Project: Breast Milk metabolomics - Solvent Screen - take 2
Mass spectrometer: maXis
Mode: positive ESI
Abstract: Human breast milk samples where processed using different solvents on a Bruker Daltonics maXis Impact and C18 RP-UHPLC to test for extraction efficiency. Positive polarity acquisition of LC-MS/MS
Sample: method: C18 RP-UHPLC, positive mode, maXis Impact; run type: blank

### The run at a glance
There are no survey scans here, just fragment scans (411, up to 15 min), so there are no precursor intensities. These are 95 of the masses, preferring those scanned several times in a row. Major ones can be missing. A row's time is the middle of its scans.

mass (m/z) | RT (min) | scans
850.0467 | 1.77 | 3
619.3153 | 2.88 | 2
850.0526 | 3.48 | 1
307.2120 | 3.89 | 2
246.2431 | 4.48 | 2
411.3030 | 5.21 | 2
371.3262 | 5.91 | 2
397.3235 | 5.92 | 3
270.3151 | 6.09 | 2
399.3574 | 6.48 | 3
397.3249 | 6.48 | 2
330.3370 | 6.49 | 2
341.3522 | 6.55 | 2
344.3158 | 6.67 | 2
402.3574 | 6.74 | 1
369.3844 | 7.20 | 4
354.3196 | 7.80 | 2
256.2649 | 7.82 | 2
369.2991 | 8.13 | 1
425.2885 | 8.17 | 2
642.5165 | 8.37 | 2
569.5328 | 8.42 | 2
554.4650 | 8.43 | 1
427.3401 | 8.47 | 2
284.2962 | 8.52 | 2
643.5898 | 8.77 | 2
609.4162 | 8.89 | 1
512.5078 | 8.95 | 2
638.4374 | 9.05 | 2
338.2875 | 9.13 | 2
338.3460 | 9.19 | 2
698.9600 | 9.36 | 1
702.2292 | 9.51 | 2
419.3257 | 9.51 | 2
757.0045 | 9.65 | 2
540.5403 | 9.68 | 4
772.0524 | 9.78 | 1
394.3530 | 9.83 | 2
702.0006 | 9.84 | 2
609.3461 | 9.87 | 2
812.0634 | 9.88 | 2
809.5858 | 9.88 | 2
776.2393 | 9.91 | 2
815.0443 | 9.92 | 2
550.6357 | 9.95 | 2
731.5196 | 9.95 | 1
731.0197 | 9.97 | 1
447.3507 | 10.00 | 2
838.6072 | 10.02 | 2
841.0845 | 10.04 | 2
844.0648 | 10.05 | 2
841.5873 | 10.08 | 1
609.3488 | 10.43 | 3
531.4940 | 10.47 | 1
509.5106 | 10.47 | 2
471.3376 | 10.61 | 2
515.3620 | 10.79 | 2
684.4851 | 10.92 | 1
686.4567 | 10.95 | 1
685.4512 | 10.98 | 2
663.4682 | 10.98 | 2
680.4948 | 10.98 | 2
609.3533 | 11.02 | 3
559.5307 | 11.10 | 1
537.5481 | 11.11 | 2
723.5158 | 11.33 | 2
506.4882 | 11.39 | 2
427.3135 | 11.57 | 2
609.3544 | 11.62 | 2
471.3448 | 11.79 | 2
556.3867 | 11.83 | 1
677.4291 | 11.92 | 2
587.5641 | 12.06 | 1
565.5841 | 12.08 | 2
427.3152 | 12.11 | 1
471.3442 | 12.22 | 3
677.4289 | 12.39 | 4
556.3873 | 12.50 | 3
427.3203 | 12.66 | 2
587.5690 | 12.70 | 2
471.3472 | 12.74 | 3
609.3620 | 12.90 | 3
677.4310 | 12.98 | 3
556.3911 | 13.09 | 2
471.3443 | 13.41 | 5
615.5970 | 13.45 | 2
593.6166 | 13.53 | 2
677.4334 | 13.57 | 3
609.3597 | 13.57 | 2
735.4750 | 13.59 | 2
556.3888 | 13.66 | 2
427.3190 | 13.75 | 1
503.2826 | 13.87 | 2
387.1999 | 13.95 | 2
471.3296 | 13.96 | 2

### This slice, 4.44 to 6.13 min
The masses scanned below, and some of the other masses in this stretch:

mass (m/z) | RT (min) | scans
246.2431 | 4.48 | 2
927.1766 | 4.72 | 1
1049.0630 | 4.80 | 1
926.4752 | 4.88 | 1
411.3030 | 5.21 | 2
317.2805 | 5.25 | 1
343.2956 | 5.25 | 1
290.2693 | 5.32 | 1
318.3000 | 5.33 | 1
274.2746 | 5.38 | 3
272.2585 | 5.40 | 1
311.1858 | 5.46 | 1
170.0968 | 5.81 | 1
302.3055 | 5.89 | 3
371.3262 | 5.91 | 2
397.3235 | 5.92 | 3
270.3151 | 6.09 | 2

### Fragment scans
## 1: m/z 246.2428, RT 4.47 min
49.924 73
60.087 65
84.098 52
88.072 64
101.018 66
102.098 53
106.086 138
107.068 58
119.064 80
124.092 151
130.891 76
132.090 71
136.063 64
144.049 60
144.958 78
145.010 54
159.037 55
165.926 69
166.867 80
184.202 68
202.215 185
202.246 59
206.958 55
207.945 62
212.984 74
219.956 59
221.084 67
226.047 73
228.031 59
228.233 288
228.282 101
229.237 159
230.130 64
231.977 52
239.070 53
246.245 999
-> Tentative composition C14H32NO2+.

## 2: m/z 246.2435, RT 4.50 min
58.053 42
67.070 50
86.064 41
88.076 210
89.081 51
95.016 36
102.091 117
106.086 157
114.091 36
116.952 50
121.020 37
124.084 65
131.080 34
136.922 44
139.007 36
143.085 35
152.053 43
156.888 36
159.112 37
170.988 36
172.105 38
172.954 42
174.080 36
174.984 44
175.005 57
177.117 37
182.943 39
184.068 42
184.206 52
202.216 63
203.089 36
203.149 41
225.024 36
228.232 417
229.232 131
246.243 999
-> Tentative composition C14H32NO2+.
Annotated peaks:
- 246.243 C14H32NO2+ precursor
- 228.232 C14H30NO+ loss of H2O
- 202.216 C12H28NO+ loss of C2H4O
- 184.206 C12H26N+ loss of C2H6O2
- 114.091 C6H12NO+
- 106.086 C4H12NO2+
- 102.091 C5H12NO+
- 88.076 C4H10NO+

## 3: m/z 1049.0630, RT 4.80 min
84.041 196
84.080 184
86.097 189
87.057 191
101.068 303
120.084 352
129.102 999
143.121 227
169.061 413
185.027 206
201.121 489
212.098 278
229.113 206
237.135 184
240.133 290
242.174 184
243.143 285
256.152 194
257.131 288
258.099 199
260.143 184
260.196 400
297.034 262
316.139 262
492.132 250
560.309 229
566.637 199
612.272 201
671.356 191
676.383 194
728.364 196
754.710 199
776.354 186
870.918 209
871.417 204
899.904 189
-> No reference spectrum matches. Formula: undetermined. Low-mass fragments fit 86.097 C5H12N+, 84.080 C5H10N+.

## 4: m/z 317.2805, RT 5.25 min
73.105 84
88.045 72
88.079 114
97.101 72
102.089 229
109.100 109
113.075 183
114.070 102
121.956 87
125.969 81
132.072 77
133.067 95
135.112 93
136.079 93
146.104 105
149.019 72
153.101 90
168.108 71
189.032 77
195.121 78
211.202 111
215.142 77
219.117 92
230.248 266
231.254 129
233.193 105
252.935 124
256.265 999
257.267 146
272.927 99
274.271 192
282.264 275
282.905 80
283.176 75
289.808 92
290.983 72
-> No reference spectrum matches. Candidate ion formulas, none certain: C17H37N2O3+, score 0.20. Low-mass fragments fit 97.101 C7H13+.

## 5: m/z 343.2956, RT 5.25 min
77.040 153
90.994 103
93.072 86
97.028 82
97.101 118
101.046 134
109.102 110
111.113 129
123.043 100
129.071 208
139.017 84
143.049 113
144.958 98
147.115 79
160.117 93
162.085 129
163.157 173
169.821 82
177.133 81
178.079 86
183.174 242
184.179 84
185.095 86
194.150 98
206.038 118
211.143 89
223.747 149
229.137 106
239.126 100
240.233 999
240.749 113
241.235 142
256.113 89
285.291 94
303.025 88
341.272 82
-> Tentative composition C19H39N2O3+.
Annotated peaks:
- 285.291 C17H37N2O+ loss of C2H2O2
- 240.233 C15H30NO+
- 183.174 C12H23O+
- 147.115 C11H15+
- 129.071 C10H9+
- 123.043 C7H7O2+
- 109.102 C8H13+
- 97.101 C7H13+
- 97.028 C5H5O2+

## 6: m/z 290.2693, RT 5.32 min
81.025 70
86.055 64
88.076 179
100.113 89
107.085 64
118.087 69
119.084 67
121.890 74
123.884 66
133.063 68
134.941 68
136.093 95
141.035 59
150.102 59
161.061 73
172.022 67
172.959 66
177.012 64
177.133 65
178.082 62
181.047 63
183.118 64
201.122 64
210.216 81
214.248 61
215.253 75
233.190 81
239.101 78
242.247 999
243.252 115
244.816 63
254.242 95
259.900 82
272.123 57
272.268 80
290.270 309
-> Tentative composition C16H36NO3+.
Annotated peaks:
- 290.270 C16H36NO3+ precursor
- 242.247 C15H32NO+ loss of CH4O2
- 119.084 C9H11+
- 118.087 C5H12NO2+
- 107.085 C8H11+
- 100.113 C6H14N+
- 88.076 C4H10NO+

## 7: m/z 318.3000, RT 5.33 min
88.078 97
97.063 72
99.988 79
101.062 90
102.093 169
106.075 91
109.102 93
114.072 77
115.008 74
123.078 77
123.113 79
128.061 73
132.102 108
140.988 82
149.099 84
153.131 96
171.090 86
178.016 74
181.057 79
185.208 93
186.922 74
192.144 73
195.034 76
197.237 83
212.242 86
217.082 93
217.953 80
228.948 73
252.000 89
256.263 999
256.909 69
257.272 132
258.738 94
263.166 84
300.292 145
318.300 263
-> Tentative composition C18H40NO3+.
Annotated peaks:
- 318.300 C18H40NO3+ precursor
- 300.292 C18H38NO2+ loss of H2O
- 256.263 C16H34NO+ loss of C2H6O2
- 132.102 C6H14NO2+
- 109.102 C8H13+
- 97.063 C6H9O+

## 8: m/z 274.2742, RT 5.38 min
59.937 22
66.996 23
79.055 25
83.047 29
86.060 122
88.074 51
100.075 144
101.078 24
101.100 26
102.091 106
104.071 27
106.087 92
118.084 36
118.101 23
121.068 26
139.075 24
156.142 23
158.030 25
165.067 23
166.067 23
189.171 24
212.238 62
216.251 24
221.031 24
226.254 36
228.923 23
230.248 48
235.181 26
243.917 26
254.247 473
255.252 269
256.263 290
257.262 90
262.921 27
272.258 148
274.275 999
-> The ion is C16H36NO2+.

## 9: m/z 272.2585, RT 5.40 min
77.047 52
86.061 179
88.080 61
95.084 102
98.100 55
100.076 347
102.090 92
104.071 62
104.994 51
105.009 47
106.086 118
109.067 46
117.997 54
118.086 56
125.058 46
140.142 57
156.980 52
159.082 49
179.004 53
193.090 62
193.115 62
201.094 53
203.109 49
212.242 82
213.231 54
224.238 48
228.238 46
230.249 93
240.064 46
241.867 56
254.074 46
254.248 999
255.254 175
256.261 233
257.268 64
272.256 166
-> Likely formula C16H33NO2 ([M+H]+, ion C16H34NO2+).
Annotated peaks:
- 272.256 C16H34NO2+ precursor
- 254.248 C16H32NO+ loss of H2O
- 230.249 C14H32NO+ loss of C2H2O
- 224.238 C15H30N+ loss of CH4O2
- 140.142 C9H18N+
- 118.086 C5H12NO2+
- 109.067 C7H9O+
- 106.086 C4H12NO2+
- 104.071 C4H10NO2+
- 102.090 C5H12NO+
- 100.076 C5H10NO+
- 86.061 C4H8NO+

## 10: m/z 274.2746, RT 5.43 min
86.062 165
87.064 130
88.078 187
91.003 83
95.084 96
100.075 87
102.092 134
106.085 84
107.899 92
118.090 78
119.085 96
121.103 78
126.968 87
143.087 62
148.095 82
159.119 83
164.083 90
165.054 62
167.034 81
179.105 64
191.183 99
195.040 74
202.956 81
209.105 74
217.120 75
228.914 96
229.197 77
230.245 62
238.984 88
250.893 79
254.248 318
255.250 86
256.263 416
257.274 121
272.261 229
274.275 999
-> Tentative composition C16H36NO2+.

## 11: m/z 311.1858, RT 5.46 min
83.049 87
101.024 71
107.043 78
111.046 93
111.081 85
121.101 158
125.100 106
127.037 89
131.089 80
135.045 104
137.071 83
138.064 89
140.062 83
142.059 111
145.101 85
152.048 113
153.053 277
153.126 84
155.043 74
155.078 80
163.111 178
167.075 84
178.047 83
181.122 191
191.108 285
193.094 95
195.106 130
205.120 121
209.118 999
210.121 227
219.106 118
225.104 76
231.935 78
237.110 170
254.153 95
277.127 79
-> Tentative composition C17H27O5+.
Annotated peaks:
- 237.110 C13H17O4+ loss of C4H10O
- 209.118 C12H17O3+
- 205.120 C13H17O2+
- 191.108 C12H15O2+
- 181.122 C11H17O2+
- 163.111 C11H15O+
- 153.126 C10H17O+
- 153.053 C8H9O3+
- 145.101 C11H13+
- 135.045 C8H7O2+
- 127.037 C6H7O3+
- 121.101 C9H13+
- 111.081 C7H11O+
- 111.046 C6H7O2+
- 101.024 C4H5O3+
- 83.049 C5H7O+
Structure candidates for C17H26O5 [M+H]+, most likely first:
- COCCCOc1cc(CC(C(=O)O)C(C)C)ccc1OC (20%)
- none of these (80%)

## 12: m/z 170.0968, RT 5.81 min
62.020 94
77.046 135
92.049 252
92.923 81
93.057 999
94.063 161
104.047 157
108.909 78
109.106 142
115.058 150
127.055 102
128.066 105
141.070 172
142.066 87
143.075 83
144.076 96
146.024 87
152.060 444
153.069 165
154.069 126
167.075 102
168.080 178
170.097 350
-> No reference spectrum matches. Candidate ion formulas, none certain: C12H12N+, score 0.91. If C12H12N+: fragment formulas: 153.069 C12H9+, 142.066 C10H8N+, 141.070 C11H9+, 127.055 C10H7+, 92.049 C6H6N+. Mass differences fit NH3 to 153.069, C6H6 to 92.049.

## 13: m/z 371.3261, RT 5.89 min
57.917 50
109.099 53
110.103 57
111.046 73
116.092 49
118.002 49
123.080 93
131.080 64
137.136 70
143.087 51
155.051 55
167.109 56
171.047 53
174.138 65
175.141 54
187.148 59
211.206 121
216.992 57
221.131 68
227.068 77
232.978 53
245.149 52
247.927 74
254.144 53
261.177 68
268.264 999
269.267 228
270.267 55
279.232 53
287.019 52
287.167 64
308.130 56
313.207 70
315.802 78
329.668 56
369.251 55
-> The ion is C21H43N2O3+. A better scan would help confirm this.
Annotated peaks:
- 279.232 C18H31O2+
- 268.264 C17H34NO+
- 211.206 C14H27O+
- 187.148 C14H19+
- 143.087 C11H11+
- 131.080 C5H11N2O2+
- 123.080 C8H11O+
- 111.046 C6H7O2+

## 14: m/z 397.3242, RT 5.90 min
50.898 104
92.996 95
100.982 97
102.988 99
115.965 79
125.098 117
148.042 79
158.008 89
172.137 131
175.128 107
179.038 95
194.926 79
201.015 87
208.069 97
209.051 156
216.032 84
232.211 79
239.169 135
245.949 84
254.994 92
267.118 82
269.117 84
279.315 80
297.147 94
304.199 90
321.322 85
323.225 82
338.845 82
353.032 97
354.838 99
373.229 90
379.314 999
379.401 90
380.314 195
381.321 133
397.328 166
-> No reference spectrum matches. Candidate ion formulas, none certain: C24H46O2P+, score 0.10. Mass differences fit H2O to 379.314. Low-mass fragments fit 125.098 C8H13O+.

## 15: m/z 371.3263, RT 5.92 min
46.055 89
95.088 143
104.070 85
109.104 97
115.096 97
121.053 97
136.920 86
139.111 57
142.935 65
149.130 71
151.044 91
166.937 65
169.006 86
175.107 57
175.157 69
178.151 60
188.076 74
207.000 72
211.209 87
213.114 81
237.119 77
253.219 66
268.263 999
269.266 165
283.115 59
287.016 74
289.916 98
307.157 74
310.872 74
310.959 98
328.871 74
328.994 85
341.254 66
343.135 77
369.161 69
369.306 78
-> The ion is C21H43N2O3+.
Annotated peaks:
- 268.263 C17H34NO+
- 175.107 C7H15N2O3+
- 139.111 C9H15O+
- 104.070 C4H10NO2+

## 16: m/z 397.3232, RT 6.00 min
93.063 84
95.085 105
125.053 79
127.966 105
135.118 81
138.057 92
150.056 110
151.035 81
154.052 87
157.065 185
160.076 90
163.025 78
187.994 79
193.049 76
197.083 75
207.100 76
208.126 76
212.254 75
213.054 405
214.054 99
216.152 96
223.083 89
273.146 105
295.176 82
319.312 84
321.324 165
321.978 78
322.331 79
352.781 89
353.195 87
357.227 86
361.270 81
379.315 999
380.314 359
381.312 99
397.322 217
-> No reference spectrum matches. Formula: undetermined. Mass differences fit H2O to 379.315. Low-mass fragments fit 135.118 C10H15+.

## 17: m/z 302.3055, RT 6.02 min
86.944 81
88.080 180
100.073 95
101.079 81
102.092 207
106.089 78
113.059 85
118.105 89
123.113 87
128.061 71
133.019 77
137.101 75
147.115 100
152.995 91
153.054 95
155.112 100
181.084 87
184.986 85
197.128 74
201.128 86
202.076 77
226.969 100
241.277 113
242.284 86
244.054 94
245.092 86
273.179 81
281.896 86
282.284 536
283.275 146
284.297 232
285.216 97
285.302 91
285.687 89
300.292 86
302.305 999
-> Tentative composition C18H40NO2+.

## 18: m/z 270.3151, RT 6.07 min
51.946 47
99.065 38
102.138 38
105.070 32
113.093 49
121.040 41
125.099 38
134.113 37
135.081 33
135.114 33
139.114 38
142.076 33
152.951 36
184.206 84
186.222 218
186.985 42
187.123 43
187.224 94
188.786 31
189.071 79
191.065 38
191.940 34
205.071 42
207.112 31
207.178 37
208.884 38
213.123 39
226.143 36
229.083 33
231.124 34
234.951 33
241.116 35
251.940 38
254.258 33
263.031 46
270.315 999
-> Tentative composition C18H40N+.

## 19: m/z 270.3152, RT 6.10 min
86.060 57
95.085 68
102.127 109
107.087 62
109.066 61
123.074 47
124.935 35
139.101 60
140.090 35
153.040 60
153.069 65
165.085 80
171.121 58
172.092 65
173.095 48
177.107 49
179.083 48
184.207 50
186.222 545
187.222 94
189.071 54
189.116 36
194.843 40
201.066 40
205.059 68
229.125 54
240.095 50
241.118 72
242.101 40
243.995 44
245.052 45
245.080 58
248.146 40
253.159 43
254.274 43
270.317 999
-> The ion is C18H40N+.

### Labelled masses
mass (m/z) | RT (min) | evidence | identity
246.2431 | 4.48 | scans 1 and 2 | tentatively C14H32NO2+
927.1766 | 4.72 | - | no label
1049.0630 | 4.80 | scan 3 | no label
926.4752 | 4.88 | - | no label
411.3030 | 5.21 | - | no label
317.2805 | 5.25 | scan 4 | no label
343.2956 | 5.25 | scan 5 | tentatively C19H39N2O3+
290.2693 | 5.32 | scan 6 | tentatively C16H36NO3+
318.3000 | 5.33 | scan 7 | tentatively C18H40NO3+
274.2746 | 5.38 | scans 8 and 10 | probably C16H36NO2+
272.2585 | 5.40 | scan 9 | probably C16H33NO2 [M+H]+
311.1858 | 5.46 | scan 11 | tentatively C17H27O5+
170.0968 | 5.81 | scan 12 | no label
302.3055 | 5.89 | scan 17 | tentatively C18H40NO2+
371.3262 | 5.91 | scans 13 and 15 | probably C21H43N2O3+
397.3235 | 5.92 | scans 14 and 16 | no label
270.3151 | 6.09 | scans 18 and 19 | tentatively C18H40N+